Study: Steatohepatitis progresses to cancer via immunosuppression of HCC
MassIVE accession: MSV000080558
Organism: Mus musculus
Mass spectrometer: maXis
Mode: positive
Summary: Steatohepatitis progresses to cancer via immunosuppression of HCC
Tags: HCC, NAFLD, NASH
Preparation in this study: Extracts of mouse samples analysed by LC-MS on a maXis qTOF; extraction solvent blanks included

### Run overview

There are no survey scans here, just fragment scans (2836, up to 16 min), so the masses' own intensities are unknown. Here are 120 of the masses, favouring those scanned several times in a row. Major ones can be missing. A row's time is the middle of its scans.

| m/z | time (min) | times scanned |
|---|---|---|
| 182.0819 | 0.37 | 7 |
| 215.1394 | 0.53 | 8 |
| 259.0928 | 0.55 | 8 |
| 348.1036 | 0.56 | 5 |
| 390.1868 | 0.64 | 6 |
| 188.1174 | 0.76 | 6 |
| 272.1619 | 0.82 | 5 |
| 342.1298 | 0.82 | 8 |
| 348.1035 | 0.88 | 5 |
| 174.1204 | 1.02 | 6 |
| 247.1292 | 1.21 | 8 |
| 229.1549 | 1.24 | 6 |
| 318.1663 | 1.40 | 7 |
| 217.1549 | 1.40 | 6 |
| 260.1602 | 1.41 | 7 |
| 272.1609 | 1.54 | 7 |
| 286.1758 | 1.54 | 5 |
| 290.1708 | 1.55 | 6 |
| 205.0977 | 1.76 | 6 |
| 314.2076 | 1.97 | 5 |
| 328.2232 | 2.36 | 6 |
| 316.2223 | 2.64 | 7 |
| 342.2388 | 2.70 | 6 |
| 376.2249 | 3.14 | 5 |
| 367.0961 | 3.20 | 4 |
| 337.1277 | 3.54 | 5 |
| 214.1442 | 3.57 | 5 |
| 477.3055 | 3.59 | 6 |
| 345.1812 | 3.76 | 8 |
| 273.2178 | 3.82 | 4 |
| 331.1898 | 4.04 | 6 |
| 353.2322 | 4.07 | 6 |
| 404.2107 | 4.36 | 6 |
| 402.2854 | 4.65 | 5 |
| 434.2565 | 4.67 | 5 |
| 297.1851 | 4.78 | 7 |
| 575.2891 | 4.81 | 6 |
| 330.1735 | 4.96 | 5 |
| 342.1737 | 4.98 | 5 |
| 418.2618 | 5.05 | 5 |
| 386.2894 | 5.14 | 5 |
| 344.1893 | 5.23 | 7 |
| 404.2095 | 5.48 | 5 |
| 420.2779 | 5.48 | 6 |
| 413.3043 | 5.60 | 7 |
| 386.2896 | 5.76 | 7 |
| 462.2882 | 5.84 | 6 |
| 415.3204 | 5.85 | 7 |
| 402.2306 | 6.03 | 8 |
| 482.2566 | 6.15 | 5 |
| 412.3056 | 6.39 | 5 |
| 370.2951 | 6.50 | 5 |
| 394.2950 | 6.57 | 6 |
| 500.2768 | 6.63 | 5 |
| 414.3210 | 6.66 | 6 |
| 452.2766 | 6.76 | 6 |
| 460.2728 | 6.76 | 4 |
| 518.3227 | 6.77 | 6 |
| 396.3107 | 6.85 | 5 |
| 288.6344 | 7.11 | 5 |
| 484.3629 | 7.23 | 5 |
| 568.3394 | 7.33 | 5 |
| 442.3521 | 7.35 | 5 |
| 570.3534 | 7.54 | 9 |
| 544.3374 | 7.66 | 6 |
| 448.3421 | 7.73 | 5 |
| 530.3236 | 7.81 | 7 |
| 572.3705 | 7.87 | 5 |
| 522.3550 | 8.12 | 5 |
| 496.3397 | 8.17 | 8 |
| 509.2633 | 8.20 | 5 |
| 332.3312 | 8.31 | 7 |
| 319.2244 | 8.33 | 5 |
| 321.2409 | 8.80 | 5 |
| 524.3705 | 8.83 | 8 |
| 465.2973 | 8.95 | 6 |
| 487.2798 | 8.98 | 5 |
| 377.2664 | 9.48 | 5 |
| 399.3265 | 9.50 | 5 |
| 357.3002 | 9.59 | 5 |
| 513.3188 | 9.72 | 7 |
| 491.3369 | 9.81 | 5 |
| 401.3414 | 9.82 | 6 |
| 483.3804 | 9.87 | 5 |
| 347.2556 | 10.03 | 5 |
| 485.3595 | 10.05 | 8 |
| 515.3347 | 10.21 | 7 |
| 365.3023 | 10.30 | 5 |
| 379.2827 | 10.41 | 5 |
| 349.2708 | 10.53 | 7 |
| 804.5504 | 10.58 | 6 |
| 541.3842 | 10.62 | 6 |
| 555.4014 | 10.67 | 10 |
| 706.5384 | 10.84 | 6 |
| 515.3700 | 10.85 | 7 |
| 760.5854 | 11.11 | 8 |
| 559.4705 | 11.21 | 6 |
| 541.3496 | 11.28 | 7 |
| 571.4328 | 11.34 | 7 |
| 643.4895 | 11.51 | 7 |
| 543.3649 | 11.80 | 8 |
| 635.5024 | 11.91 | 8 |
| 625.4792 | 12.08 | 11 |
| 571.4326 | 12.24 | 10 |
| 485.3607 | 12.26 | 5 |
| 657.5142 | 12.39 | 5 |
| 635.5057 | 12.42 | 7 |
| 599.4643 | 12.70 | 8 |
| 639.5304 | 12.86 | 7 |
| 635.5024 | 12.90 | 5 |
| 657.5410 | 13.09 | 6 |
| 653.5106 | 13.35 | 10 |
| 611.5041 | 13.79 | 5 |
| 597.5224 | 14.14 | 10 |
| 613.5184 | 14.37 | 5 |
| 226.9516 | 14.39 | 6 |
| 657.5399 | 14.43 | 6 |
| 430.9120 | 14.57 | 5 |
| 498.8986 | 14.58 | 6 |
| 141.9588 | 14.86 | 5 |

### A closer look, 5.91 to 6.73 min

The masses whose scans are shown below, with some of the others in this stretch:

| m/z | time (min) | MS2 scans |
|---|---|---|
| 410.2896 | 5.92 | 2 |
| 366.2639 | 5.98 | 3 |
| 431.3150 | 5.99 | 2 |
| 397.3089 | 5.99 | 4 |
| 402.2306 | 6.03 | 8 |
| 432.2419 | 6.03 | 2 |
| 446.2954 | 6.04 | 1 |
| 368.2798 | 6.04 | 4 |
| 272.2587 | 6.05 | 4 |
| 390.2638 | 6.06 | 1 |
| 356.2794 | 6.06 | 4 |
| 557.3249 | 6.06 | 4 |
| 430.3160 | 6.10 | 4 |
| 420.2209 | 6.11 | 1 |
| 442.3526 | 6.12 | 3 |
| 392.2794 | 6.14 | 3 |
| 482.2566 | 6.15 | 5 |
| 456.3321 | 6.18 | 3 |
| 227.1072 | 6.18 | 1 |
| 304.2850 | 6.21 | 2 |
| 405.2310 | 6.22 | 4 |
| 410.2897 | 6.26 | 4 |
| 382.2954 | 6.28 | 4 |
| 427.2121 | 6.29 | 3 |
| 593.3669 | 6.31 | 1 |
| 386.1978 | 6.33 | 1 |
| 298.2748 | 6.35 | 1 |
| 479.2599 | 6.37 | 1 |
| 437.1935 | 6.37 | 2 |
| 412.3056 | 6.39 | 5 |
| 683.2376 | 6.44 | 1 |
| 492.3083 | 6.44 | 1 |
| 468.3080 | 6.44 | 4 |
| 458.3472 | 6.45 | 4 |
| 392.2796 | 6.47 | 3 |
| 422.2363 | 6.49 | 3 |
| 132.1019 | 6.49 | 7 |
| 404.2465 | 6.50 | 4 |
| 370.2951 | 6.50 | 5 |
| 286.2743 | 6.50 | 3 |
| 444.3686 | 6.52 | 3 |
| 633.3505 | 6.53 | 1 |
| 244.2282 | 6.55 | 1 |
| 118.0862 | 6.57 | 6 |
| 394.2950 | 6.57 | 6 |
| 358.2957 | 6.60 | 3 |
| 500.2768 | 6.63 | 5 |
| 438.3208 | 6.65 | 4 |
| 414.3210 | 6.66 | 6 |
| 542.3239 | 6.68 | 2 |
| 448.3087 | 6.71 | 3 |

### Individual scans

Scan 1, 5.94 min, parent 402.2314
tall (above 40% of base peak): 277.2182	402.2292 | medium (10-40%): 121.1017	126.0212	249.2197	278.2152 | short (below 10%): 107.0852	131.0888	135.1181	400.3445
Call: Tentative composition C20H36NO5S+. Confidence 0.57. Class: Fatty Acyls.
Assigned peaks: 402.2292 C20H36NO5S+ precursor | 278.2152 C14H32NO2S+ | 277.2182 C15H33O2S+ | 131.0888 C7H15S+ | 126.0212 C2H8NO3S+ | 121.1017 C9H13+ | 107.0852 C8H11+

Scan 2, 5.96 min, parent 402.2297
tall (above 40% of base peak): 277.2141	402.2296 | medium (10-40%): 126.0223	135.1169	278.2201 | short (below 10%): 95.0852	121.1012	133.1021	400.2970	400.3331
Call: The ion is C20H36NO5S+. A better scan would help confirm this.

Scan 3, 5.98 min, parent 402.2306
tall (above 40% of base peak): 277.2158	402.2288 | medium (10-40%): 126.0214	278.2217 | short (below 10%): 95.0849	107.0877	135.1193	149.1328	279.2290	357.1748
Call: C20H36NO5S+; most likely C20H35NO5S as [M+H]+. No structure assigned. Confidence 0.75. Class: Fatty Acyls.
Assigned peaks: 402.2288 C20H36NO5S+ precursor | 357.1748 C18H29O5S+ (loss of C2H7N) | 277.2158 C18H29O2+ | 149.1328 C11H17+ | 126.0214 C2H8NO3S+ | 95.0849 C7H11+

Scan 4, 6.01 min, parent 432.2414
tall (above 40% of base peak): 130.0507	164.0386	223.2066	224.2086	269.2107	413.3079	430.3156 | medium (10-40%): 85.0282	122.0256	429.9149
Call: C21H38NO6S+; most likely C21H37NO6S as [M+H]+. No structure assigned.

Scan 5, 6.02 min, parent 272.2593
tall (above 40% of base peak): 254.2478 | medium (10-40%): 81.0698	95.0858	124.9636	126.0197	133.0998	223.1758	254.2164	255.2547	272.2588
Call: Tentative composition C16H34NO2+.

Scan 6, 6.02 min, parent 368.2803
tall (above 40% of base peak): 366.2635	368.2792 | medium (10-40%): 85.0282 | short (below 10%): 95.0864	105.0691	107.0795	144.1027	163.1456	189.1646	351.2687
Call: Tentative composition C21H38NO4+.

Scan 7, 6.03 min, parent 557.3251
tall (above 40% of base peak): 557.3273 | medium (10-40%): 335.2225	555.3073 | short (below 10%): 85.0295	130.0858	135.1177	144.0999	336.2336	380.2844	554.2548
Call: No formula scored well. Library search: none.

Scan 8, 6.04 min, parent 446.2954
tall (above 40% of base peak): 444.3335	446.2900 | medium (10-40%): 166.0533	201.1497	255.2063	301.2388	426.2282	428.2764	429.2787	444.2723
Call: No formula scored well. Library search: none.

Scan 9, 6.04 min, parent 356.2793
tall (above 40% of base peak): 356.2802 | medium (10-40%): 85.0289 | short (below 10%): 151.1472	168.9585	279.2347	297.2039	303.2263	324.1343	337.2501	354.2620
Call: Tentative composition C20H38NO4+. Confidence 0.87. Class: Fatty Acyls.
Assigned peaks: 356.2802 C20H38NO4+ precursor | 151.1472 C11H19+ | 85.0289 C4H5O2+

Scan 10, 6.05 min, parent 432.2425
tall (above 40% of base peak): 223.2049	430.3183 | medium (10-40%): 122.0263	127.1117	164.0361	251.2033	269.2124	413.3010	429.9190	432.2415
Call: Tentative composition C21H38NO6S+. A better scan would help confirm this.

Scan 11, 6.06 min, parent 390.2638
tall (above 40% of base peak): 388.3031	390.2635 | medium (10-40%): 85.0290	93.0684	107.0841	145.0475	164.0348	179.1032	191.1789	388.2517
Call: Tentative composition C23H36NO4+.

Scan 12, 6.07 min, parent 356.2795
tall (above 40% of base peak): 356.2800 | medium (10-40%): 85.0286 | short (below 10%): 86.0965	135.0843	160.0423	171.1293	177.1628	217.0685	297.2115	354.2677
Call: C20H38NO4+; most likely C20H37NO4 as [M+H]+. No structure assigned. Confidence 0.77.
Assigned peaks: 356.2800 C20H38NO4+ precursor | 177.1628 C13H21+ | 86.0965 C5H12N+ | 85.0286 C4H5O2+

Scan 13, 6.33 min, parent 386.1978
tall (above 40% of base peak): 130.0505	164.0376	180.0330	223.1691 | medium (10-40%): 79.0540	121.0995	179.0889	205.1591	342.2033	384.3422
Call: Tentative composition C19H32NO5S+. A better scan would help confirm this. Confidence 0.81.
Assigned peaks: 223.1691 C14H23O2+ | 205.1591 C14H21O+ | 180.0330 C5H10NO4S+ | 179.0889 C11H15S+ | 164.0376 C5H10NO3S+ | 130.0505 C5H8NO3+ | 79.0540 C6H7+

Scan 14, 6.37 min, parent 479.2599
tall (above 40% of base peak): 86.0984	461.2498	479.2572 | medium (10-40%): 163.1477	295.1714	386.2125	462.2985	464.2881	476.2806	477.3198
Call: Tentative composition C25H39N2O5S+. A better scan would help confirm this.

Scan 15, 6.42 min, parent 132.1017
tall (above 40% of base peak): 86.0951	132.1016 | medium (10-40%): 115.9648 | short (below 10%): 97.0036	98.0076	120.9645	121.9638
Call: The ion is C6H14NO2+. A better scan would help confirm this.

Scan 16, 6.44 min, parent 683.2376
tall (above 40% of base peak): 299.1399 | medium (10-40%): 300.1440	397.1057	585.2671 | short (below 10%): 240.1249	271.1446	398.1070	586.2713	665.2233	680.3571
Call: Tentative composition C33H39N4O10S+. Confidence 0.66.
Possible structures for C33H38N4O10S [M+H]+ (probability): C=CC1=C(C)C(=Cc2[nH]c(Cc3[nH]c(C=C4NC(=O)C(C)=C4CCOS(=O)(=O)O)c(C)c3CCC(=O)O)c(CCC(=O)O)c2C)NC1=O (in silico), p=7% | C=CC1=C(C)C(=O)NC1=Cc1[nH]c(Cc2[nH]c(C=C3NC(=O)C(CCOS(=O)(=O)O)=C3C)c(C)c2CCC(=O)O)c(CCC(=O)O)c1C (in silico), p=4% | other, p=89%

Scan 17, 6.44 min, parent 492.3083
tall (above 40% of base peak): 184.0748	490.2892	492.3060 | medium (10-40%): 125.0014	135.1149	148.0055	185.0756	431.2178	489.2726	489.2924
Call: Tentative composition C24H47NO7P+.

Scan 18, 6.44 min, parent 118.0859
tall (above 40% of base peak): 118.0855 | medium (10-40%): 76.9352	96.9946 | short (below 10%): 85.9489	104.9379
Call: Tentative composition C5H12NO2+.

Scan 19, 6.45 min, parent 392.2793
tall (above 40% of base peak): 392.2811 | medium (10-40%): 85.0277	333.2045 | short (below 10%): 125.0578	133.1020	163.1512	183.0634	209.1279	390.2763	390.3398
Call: Tentative composition C23H38NO4+.

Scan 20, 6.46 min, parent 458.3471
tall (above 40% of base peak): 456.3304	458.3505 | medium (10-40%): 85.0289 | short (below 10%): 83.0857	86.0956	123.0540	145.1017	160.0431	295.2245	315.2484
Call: Small ions: 145.1017 C11H13+, 86.0956 C5H12N+, 85.0289 C4H5O2+. No formula scored well. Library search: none.

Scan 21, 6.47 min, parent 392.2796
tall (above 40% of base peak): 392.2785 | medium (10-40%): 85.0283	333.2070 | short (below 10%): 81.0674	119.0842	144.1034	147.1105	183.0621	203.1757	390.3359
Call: The ion is C23H38NO4+.

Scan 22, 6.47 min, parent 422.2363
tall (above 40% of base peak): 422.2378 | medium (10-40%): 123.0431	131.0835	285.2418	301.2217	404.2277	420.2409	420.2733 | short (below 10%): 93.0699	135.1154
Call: Tentatively LTE4, CCCCCC=CCC=CC=CC=CC(SCC(N)C(=O)O)C(O)CCCC(=O)O or a related isomer (C23H37NO5S, [M+H-H2O]+).

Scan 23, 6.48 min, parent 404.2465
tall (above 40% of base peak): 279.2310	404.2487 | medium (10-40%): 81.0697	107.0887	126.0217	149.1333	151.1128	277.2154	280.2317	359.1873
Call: Tentative composition C20H38NO5S+. Confidence 0.59. Class: Fatty Acyls.
Assigned peaks: 404.2487 C20H38NO5S+ precursor | 359.1873 C18H31O5S+ (loss of C2H7N) | 279.2310 C18H31O2+ | 277.2154 C18H29O2+ | 149.1333 C11H17+ | 126.0217 C2H8NO3S+ | 81.0697 C6H9+

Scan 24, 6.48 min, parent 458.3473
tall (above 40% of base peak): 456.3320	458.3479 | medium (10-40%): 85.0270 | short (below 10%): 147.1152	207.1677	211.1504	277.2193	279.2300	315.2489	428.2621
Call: Tentative composition C25H48NO6+. A better scan would help confirm this.

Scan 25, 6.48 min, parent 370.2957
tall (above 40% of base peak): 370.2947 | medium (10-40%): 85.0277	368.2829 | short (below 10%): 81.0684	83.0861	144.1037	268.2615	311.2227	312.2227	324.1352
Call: Tentative composition C21H40NO4+.

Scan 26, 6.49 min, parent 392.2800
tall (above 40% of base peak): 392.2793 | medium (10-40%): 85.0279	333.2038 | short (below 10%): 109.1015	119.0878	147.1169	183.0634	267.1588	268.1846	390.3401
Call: Tentative composition C23H38NO4+. Confidence 0.84. Class: Fatty Acyls.
Assigned peaks: 392.2793 C23H38NO4+ precursor | 267.1588 C15H23O4+ | 147.1169 C11H15+ | 109.1015 C8H13+ | 85.0279 C4H5O2+

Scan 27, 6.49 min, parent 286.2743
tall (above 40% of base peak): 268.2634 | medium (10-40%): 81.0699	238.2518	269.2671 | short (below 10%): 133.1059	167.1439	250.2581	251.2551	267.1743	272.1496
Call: C17H36NO2+; most likely C17H35NO2 as [M+H]+. No structure assigned. Confidence 0.80.
Assigned peaks: 268.2634 C17H34NO+ (loss of H2O) | 238.2518 C16H32N+ (loss of CH4O2) | 81.0699 C6H9+

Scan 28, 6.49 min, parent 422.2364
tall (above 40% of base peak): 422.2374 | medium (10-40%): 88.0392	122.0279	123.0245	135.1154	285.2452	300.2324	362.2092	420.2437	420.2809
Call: Tentatively LTE4, CCCCCC=CCC=CC=CC=CC(SCC(N)C(=O)O)C(O)CCCC(=O)O or a related isomer (C23H37NO5S, [M+H-H2O]+).

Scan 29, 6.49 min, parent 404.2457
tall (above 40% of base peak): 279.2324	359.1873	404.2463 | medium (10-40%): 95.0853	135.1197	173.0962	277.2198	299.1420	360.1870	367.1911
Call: Tentative composition C20H38NO5S+. Confidence 0.54.
Assigned peaks: 404.2463 C20H38NO5S+ precursor | 359.1873 C18H31O5S+ (loss of C2H7N) | 279.2324 C18H31O2+ | 277.2198 C15H33O2S+ | 173.0962 C12H13O+ | 95.0853 C7H11+

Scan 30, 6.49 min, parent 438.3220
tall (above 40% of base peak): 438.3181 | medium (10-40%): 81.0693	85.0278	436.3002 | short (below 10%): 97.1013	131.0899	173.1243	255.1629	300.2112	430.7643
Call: Small ions: 97.1013 C7H13+, 85.0278 C4H5O2+, 81.0693 C6H9+. No formula scored well. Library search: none.

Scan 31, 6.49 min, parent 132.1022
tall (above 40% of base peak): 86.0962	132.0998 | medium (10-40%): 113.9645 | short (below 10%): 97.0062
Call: C6H14NO2+; most likely C6H13NO2 as [M+H]+. No structure assigned. Confidence 0.89. Class: Carboxylic acids and derivatives.
Possible structures for C6H13NO2 [M+H]+ (probability): Leucine, CC(C)CC(N)C(=O)O, p=30% | Isoleucine, CCC(C)C(N)C(=O)O, p=4% | other, p=66%
Assigned peaks: 86.0962 C5H12N+ (loss of CH2O2)

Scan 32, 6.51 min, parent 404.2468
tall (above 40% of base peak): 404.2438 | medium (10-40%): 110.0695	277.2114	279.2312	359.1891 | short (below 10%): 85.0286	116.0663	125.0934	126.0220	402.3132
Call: Tentative composition C20H38NO5S+.

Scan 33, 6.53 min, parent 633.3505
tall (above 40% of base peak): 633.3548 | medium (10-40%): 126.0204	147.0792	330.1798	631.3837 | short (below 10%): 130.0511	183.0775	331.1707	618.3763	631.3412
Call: No formula scored well. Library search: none.

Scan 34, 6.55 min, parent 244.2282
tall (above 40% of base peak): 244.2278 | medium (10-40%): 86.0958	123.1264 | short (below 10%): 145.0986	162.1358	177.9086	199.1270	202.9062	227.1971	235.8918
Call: Tentative composition C14H30NO2+. A better scan would help confirm this.

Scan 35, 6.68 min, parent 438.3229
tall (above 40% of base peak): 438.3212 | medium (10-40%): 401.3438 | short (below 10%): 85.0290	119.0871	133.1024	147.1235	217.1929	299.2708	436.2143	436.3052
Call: Lipid: CAR 18:3;O (C25H43NO5, [M+H]+). Only the carbons, unsaturation and extra oxygens of the chain are known.
Assigned peaks: 438.3212 C25H44NO5+ precursor | 85.0290 C4H5O2+

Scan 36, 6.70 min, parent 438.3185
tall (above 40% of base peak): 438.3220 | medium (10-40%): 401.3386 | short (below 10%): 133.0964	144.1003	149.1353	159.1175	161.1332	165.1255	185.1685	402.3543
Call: Tentative composition C25H44NO5+. A better scan would help confirm this.

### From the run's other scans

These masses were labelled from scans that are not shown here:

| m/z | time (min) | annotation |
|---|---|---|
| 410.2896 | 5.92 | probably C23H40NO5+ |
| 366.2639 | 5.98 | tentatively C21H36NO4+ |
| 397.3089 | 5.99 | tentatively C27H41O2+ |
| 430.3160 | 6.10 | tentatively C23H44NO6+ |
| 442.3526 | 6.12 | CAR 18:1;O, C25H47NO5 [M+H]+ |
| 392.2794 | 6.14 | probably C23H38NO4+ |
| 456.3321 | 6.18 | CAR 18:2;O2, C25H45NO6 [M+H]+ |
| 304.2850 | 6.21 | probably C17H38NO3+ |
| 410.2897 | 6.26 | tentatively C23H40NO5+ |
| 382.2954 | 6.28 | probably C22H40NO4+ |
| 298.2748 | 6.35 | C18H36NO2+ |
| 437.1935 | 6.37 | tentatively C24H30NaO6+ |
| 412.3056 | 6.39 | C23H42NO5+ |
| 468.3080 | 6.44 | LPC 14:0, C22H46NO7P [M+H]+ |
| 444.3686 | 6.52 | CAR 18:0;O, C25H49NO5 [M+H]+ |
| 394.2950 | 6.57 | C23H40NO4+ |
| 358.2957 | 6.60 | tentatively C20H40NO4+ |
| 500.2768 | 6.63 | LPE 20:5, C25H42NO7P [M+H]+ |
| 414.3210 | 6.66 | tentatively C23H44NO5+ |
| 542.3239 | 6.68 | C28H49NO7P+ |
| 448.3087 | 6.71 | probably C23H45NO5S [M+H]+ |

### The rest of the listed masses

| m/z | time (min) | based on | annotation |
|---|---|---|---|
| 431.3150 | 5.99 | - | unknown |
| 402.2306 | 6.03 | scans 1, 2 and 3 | probably C20H35NO5S [M+H]+ |
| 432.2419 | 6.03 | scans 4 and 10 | probably C21H37NO6S [M+H]+ |
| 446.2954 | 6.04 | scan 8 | unknown |
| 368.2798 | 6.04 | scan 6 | tentatively C21H38NO4+ |
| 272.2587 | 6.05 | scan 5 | tentatively C16H34NO2+ |
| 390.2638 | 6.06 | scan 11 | tentatively C23H36NO4+ |
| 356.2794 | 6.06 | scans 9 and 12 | probably C20H37NO4 [M+H]+ |
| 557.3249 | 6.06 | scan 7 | unknown |
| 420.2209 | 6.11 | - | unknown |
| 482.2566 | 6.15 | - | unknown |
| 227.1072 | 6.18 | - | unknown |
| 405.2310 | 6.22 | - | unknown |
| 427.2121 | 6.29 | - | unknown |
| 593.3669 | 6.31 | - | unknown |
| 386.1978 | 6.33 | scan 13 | tentatively C19H32NO5S+ |
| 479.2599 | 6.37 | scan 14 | tentatively C25H39N2O5S+ |
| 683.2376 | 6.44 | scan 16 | tentatively C33H39N4O10S+ |
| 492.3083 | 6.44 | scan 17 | tentatively C24H47NO7P+ |
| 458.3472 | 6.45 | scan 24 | tentatively C25H48NO6+ |
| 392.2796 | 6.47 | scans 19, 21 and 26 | tentatively C23H38NO4+ |
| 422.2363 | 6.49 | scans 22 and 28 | tentatively LTE4 or an isomer, C23H37NO5S [M+H-H2O]+ |
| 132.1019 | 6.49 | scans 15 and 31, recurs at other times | probably C6H13NO2 [M+H]+ (perhaps background, or a peak's tail) |
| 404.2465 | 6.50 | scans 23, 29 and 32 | tentatively C20H38NO5S+ |
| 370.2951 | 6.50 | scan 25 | tentatively C21H40NO4+ |
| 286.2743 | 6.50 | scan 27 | probably C17H35NO2 [M+H]+ |
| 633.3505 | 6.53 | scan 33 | unknown |
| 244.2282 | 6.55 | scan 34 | tentatively C14H30NO2+ |
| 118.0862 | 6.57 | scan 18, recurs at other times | tentatively C5H12NO2+ (perhaps background, or a peak's tail) |
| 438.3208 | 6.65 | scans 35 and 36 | CAR 18:3;O, C25H43NO5 [M+H]+ |